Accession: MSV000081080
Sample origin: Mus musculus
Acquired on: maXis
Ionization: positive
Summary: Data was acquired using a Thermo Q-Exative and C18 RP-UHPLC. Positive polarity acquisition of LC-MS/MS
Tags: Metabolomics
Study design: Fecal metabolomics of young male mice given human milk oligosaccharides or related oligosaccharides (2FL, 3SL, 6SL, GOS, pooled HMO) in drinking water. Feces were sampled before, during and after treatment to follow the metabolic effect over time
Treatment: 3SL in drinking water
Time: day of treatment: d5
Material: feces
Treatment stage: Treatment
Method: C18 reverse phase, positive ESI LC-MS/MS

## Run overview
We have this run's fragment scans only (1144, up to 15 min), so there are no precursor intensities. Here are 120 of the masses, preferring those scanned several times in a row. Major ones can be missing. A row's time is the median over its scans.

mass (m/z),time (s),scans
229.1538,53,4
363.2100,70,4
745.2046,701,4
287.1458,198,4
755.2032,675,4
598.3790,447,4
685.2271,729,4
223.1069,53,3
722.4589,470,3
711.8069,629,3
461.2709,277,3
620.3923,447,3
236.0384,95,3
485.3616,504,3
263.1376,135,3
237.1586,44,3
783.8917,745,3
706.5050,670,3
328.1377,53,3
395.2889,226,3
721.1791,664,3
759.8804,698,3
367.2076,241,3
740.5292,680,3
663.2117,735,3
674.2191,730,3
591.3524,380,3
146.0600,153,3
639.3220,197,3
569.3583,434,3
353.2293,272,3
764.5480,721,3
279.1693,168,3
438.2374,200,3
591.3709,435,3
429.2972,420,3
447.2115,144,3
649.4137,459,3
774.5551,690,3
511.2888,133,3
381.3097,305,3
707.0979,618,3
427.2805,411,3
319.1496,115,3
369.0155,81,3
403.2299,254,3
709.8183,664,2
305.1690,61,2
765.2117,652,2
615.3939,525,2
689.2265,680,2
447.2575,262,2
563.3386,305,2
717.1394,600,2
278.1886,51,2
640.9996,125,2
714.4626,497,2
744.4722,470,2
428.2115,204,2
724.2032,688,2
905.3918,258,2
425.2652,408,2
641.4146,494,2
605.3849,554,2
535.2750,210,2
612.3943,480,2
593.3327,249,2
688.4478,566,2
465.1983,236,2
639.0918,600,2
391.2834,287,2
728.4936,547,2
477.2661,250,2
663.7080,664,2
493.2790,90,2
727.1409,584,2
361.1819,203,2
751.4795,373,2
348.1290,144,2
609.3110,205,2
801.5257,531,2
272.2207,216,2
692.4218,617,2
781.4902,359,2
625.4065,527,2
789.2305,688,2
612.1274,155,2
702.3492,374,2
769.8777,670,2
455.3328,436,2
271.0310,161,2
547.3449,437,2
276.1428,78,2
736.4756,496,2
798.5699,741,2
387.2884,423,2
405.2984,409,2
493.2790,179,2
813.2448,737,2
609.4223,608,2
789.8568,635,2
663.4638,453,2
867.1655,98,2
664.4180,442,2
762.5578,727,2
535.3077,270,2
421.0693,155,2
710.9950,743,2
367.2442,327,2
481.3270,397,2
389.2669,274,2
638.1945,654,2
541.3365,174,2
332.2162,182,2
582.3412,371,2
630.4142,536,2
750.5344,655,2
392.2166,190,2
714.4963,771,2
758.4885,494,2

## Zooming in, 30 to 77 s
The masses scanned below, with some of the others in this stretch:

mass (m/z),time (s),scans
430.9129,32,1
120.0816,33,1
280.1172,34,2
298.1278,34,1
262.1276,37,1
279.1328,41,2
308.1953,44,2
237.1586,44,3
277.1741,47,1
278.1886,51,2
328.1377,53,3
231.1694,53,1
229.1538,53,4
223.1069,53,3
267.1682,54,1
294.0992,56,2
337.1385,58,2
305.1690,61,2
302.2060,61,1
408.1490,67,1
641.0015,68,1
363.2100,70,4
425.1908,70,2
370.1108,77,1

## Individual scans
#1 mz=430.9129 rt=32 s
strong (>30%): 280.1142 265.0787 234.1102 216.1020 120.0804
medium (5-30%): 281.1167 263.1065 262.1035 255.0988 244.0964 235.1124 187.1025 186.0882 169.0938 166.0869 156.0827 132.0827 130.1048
Fragments with one fitting formula: 166.0869 C9H12NO2+, 120.0804 C8H10N+. Commonly read as 120.0804 (phenylalanine immonium), though other structures fit.

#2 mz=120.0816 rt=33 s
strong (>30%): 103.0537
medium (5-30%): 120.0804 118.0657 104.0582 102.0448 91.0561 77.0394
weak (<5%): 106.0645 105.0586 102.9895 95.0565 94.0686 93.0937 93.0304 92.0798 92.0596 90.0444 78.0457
Ion formula C8H10N+; adduct and structure open. This scan alone may not settle the call.
Peaks:
- 77.0394 C6H5+ (loss of C2H5N)
- 103.0537 C8H7+ (loss of NH3)
- 120.0804 C8H10N+ precursor

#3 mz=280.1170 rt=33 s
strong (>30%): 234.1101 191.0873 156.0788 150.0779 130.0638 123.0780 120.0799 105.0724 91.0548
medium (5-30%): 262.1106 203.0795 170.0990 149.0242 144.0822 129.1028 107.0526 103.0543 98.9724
Best ion formula, uncertain: C14H18NO5+. Much of the strong signal is not assigned to this ion.

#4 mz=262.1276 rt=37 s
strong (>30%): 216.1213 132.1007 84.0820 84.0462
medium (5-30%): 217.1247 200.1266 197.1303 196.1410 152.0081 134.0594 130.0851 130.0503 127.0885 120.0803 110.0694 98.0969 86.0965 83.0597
Best ion formula, uncertain: C11H20NO6+.
Peaks:
- 86.0965 C5H12N+
- 98.0969 C6H12N+
- 120.0803 C8H10N+
- 130.0503 C5H8NO3+
- 130.0851 C6H12NO2+
- 132.1007 C6H14NO2+
- 134.0594 C8H8NO+
- 200.1266 C10H18NO3+ (loss of CH2O3)
- 216.1213 C10H18NO4+ (loss of CH2O2)

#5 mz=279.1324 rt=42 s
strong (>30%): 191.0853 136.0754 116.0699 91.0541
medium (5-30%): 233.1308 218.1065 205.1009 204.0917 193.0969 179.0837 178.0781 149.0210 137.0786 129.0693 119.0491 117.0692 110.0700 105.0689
[M+H]+ of C14H18N2O4; a weak lead is tyrosyl-proline, NC(Cc1ccc(O)cc1)C(=O)N1CCCC1C(=O)O or something close to it.
Peaks:
- 91.0541 C7H7+
- 105.0689 C8H9+
- 116.0699 C5H10NO2+
- 117.0692 C9H9+
- 119.0491 C8H7O+
- 129.0693 C10H9+
- 136.0754 C8H10NO+
- 193.0969 C10H13N2O2+ (loss of C4H6O2)
Candidates for C14H18N2O4 [M+H]+, with the chance of each:
- 0.10 tyrosyl-proline, NC(Cc1ccc(O)cc1)C(=O)N1CCCC1C(=O)O
- 0.90 something else

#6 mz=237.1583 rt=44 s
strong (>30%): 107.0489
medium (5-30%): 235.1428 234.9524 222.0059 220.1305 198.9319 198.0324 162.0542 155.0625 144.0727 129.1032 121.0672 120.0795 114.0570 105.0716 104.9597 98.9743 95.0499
Best ion formula, uncertain: C13H21N2O2+. This scan alone may not settle the call.
Peaks:
- 95.0499 C6H7O+
- 107.0489 C7H7O+
- 120.0795 C8H10N+
Candidates for C13H20N2O2 [M+H]+, with the chance of each:
- 0.12 N-(4-aminobutyl)-3-(4-hydroxyphenyl)propanimidic acid, NCCCCNC(=O)CCc1ccc(O)cc1
- 0.88 something else

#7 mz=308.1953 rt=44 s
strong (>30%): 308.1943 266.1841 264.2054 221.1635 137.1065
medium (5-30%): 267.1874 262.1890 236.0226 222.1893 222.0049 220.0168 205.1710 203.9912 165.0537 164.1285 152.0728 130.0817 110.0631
Likely formula C16H25N3O3 ([M+H]+, ion C16H26N3O3+). This scan alone may not settle the call.
Peaks:
- 137.1065 C8H13N2+
- 164.1285 C7H18NO3+
- 165.0537 C9H9O3+
- 221.1635 C13H21N2O+ (loss of C3H5NO2)
- 262.1890 C15H24N3O+ (loss of CH2O2)
- 264.2054 C15H26N3O+ (loss of CO2)
- 266.1841 C14H24N3O2+ (loss of C2H2O)
- 308.1943 C16H26N3O3+ precursor

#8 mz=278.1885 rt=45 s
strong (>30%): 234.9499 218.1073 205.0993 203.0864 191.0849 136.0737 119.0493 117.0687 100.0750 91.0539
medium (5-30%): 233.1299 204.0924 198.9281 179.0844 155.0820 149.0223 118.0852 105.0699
Ion formula C20H24N+; adduct and structure open. This scan alone may not settle the call. Much of the strong signal is not assigned to this ion.

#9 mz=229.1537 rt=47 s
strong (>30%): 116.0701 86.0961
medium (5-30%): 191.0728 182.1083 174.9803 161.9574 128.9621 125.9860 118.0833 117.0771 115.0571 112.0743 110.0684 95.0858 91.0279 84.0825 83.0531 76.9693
Ion formula C11H21N2O3+; adduct and structure open. This scan alone may not settle the call.

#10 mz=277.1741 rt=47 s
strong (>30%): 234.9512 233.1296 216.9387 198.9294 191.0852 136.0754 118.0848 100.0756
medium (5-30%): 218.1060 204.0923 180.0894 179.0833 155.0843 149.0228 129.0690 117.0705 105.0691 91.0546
Fragments with one fitting formula: 118.0848 C5H12NO2+, 117.0705 C9H9+, 91.0546 C7H7+. Commonly read as 91.0546 (benzyl or tropylium), though other structures fit.

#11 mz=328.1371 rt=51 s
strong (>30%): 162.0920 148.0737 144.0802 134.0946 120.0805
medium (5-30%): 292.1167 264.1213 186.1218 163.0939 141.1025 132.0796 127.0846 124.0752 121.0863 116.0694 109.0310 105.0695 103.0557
Best ion formula, uncertain: C15H22NO7+. This scan alone may not settle the call.
Peaks:
- 105.0695 C8H9+
- 116.0694 C5H10NO2+
- 120.0805 C8H10N+
- 124.0752 C7H10NO+
- 132.0796 C9H10N+
- 134.0946 C9H12N+
- 144.0802 C10H10N+
- 162.0920 C10H12NO+
- 264.1213 C14H18NO4+ (loss of CH2O2 + H2O)
- 292.1167 C15H18NO5+ (loss of 2 H2O)

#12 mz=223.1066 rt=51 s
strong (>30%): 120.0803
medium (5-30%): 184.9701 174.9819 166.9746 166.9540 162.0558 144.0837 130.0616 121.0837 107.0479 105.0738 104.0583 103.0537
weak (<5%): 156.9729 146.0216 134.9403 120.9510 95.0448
Likely formula C11H14N2O3 ([M+H]+, ion C11H15N2O3+).
Peaks:
- 103.0537 C8H7+
- 107.0479 C7H7O+
- 120.0803 C8H10N+

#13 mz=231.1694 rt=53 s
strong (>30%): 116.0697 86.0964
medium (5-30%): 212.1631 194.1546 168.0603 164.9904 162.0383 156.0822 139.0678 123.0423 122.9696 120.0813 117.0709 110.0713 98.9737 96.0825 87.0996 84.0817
Likely formula C11H22N2O3 ([M+H]+, ion C11H23N2O3+).

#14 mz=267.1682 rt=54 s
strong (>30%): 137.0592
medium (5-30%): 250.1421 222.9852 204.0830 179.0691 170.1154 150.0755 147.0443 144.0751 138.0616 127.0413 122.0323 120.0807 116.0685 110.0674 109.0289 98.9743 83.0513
Likely formula C14H22N2O3 ([M+H]+, ion C14H23N2O3+). This scan alone may not settle the call.
Peaks:
- 109.0289 C6H5O2+
- 120.0807 C8H10N+
- 137.0592 C8H9O2+
- 179.0691 C10H11O3+ (loss of C4H12N2)
- 250.1421 C14H20NO3+ (loss of NH3)

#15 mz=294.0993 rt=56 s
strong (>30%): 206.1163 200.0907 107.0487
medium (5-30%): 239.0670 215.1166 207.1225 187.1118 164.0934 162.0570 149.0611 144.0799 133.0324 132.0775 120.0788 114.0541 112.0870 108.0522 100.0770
Losses from the precursor: C5H8O4 to 162.0570. Fragments with one fitting formula: 144.0799 C10H10N+.

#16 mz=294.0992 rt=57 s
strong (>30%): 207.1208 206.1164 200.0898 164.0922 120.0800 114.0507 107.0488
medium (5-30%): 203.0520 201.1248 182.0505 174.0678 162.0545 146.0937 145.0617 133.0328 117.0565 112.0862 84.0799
Fragments with one fitting formula: 120.0800 C8H10N+, 84.0799 C5H10N+. Commonly read as 120.0800 (phenylalanine immonium), 84.0799 (lysine or pipecolate immonium), though other structures fit.

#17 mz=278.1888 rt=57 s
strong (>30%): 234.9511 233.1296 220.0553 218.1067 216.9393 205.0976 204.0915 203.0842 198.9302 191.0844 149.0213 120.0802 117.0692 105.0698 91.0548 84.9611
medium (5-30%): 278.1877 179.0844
Ion formula C20H24N+; adduct and structure open. Much of the strong signal is not assigned to this ion.

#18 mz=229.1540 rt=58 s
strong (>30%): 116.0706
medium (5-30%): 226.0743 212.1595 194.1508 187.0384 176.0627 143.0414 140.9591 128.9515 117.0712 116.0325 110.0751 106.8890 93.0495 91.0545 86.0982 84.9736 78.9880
Best ion formula, uncertain: C11H21N2O3+.
Peaks:
- 91.0545 C7H7+
- 116.0325 C4H6NO3+
- 116.0706 C5H10NO2+

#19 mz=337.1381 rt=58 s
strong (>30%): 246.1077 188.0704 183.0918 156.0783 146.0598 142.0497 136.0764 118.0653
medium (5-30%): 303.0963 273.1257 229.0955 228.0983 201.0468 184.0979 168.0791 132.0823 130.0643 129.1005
Ion formula C16H21N2O6+; adduct and structure open. This scan alone may not settle the call.
Peaks:
- 118.0653 C8H8N+
- 129.1005 C6H13N2O+
- 130.0643 C9H8N+
- 136.0764 C8H10NO+
- 142.0497 C6H8NO3+
- 146.0598 C9H8NO+
- 168.0791 C12H10N+
- 183.0918 C12H11N2+
- 188.0704 C11H10NO2+
- 229.0955 C13H13N2O2+
- 303.0963 C15H15N2O5+

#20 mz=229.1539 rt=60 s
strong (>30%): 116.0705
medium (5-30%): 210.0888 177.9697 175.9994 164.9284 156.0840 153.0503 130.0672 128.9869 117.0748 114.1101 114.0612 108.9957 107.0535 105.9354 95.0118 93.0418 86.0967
Likely formula C11H20N2O3 ([M+H]+, ion C11H21N2O3+).
Peaks:
- 86.0967 C5H12N+
- 95.0118 C5H3O2+
- 116.0705 C5H10NO2+

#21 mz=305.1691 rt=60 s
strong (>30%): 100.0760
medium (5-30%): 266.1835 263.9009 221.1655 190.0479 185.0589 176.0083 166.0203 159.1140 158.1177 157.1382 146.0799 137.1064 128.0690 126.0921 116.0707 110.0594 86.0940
Likely formula C13H24N2O6 ([M+H]+, ion C13H25N2O6+). This scan alone may not settle the call.
Peaks:
- 100.0760 C5H10NO+
- 110.0594 C6H8NO+
- 116.0707 C5H10NO2+
- 126.0921 C7H12NO+
- 128.0690 C6H10NO2+
- 137.1064 C8H13N2+
- 146.0799 C6H12NO3+
- 158.1177 C8H16NO2+

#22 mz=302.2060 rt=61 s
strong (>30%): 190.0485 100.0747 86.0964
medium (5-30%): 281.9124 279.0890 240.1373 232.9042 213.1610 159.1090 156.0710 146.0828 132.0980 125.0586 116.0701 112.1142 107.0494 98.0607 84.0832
Best ion formula, uncertain: C14H28N3O4+. The call may need more than this one scan.

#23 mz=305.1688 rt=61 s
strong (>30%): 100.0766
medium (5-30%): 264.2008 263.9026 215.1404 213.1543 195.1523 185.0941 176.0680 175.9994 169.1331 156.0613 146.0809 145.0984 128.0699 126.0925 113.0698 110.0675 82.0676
Best ion formula, uncertain: C13H25N2O6+. This scan alone may not settle the call.

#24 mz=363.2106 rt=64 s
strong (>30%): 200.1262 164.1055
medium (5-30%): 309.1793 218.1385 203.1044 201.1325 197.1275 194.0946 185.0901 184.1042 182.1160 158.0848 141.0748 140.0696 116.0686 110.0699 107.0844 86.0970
Losses from the precursor: 3 H2O to 309.1793. Fragments with one fitting formula: 86.0970 C5H12N+.

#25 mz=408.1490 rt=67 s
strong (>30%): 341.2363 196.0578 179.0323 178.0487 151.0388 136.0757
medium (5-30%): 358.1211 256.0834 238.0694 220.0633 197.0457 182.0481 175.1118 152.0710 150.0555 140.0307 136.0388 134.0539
Best ion formula, uncertain: C16H26NO11+. This scan alone may not settle the call.
Peaks:
- 136.0388 C7H6NO2+
- 136.0757 C8H10NO+
- 150.0555 C8H8NO2+
- 151.0388 C8H7O3+
- 152.0710 C8H10NO2+
- 175.1118 C12H15O+
- 178.0487 C9H8NO3+
- 179.0323 C9H7O4+

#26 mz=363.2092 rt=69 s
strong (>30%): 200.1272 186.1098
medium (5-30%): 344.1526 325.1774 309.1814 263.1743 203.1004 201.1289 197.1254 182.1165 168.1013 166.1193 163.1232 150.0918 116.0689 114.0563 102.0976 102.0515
Best ion formula, uncertain: C16H31N2O7+. This scan alone may not settle the call.

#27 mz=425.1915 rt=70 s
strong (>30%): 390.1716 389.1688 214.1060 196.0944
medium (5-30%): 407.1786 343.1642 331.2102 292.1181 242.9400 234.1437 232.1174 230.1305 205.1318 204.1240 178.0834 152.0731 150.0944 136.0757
Likely formula C20H28N2O8 ([M+H]+, ion C20H29N2O8+). This scan alone may not settle the call.
Peaks:
- 136.0757 C8H10NO+
- 204.1240 C9H18NO4+
- 205.1318 C12H17N2O+
- 214.1060 C10H16NO4+
- 232.1174 C10H18NO5+
- 292.1181 C15H18NO5+
- 343.1642 C19H23N2O4+
- 389.1688 C20H25N2O6+ (loss of 2 H2O)
- 407.1786 C20H27N2O7+ (loss of H2O)
Candidates for C20H28N2O8 [M+H]+, with the chance of each:
- 0.16 O=C(O)C(Cc1ccccc1)NC(=O)C1CCCN1CC(=O)C(O)C(O)C(O)CO (in silico)
- 0.06 O=C(O)C(Cc1ccccc1)NC(=O)C1CCCN1CC1(O)OC(CO)C(O)C1O (in silico)
- 0.78 something else

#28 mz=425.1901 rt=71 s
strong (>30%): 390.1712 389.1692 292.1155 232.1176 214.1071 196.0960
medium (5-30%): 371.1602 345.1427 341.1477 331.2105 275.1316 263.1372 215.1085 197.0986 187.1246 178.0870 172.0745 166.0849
Best ion formula, uncertain: C20H29N2O8+. This scan alone may not settle the call.
Peaks:
- 166.0849 C9H12NO2+
- 172.0745 C11H10NO+
- 178.0870 C10H12NO2+
- 196.0960 C10H14NO3+
- 214.1071 C10H16NO4+
- 232.1176 C10H18NO5+
- 263.1372 C14H19N2O3+
- 292.1155 C15H18NO5+
- 341.1477 C19H21N2O4+
- 345.1427 C18H21N2O5+
- 371.1602 C20H23N2O5+ (loss of 3 H2O)
- 389.1692 C20H25N2O6+ (loss of 2 H2O)

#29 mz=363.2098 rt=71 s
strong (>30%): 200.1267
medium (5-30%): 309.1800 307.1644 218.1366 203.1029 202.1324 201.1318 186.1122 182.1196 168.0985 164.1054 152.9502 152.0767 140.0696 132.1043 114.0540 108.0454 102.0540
Fragments with one fitting formula: 102.0540 C4H8NO2+.

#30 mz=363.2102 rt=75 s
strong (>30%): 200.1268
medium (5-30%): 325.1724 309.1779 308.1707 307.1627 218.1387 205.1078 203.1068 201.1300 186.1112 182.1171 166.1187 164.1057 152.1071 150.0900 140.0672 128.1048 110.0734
Best ion formula, uncertain: C16H31N2O7+. This scan alone may not settle the call.
Peaks:
- 150.0900 C9H12NO+
- 152.1071 C9H14NO+
- 164.1057 C10H14NO+
- 182.1171 C10H16NO2+
- 186.1112 C9H16NO3+
- 200.1268 C10H18NO3+
- 203.1068 C13H15O2+
- 205.1078 C9H17O5+
- 218.1387 C10H20NO4+
- 308.1707 C13H26NO7+ (loss of C3H5N)
- 309.1779 C16H25N2O4+ (loss of 3 H2O)

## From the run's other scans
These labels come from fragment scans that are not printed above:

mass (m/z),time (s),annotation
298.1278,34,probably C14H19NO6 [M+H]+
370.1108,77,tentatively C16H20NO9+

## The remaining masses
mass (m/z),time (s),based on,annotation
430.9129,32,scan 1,unlabelled
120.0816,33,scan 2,probably C8H10N+
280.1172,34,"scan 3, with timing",probably [M+H-H2O]+ of the molecule that gives 298.1278 (C14H19NO6)
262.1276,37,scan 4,tentatively C11H20NO6+
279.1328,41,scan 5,"tentatively tyrosyl-proline or an isomer, C14H18N2O4 [M+H]+"
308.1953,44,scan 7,probably C16H25N3O3 [M+H]+
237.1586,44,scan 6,tentatively C13H21N2O2+
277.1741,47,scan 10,unlabelled
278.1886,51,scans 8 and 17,probably C20H24N+ (the spectrum may be mixed)
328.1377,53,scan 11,tentatively C15H22NO7+
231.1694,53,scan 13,probably C11H22N2O3 [M+H]+
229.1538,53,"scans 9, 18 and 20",probably C11H20N2O3 [M+H]+
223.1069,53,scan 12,probably C11H14N2O3 [M+H]+
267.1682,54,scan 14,probably C14H22N2O3 [M+H]+
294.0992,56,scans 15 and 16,unlabelled
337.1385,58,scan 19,probably C16H21N2O6+
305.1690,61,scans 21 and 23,probably C13H24N2O6 [M+H]+
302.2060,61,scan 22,tentatively C14H28N3O4+
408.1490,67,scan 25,tentatively C16H26NO11+
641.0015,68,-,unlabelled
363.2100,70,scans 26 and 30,tentatively C16H31N2O7+
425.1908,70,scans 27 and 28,probably C20H28N2O8 [M+H]+

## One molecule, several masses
- At 34 s, 2 masses probably come from one molecule, C14H19NO6: 298.1278 [M+H]+ and 280.1172 [M+H-H2O]+.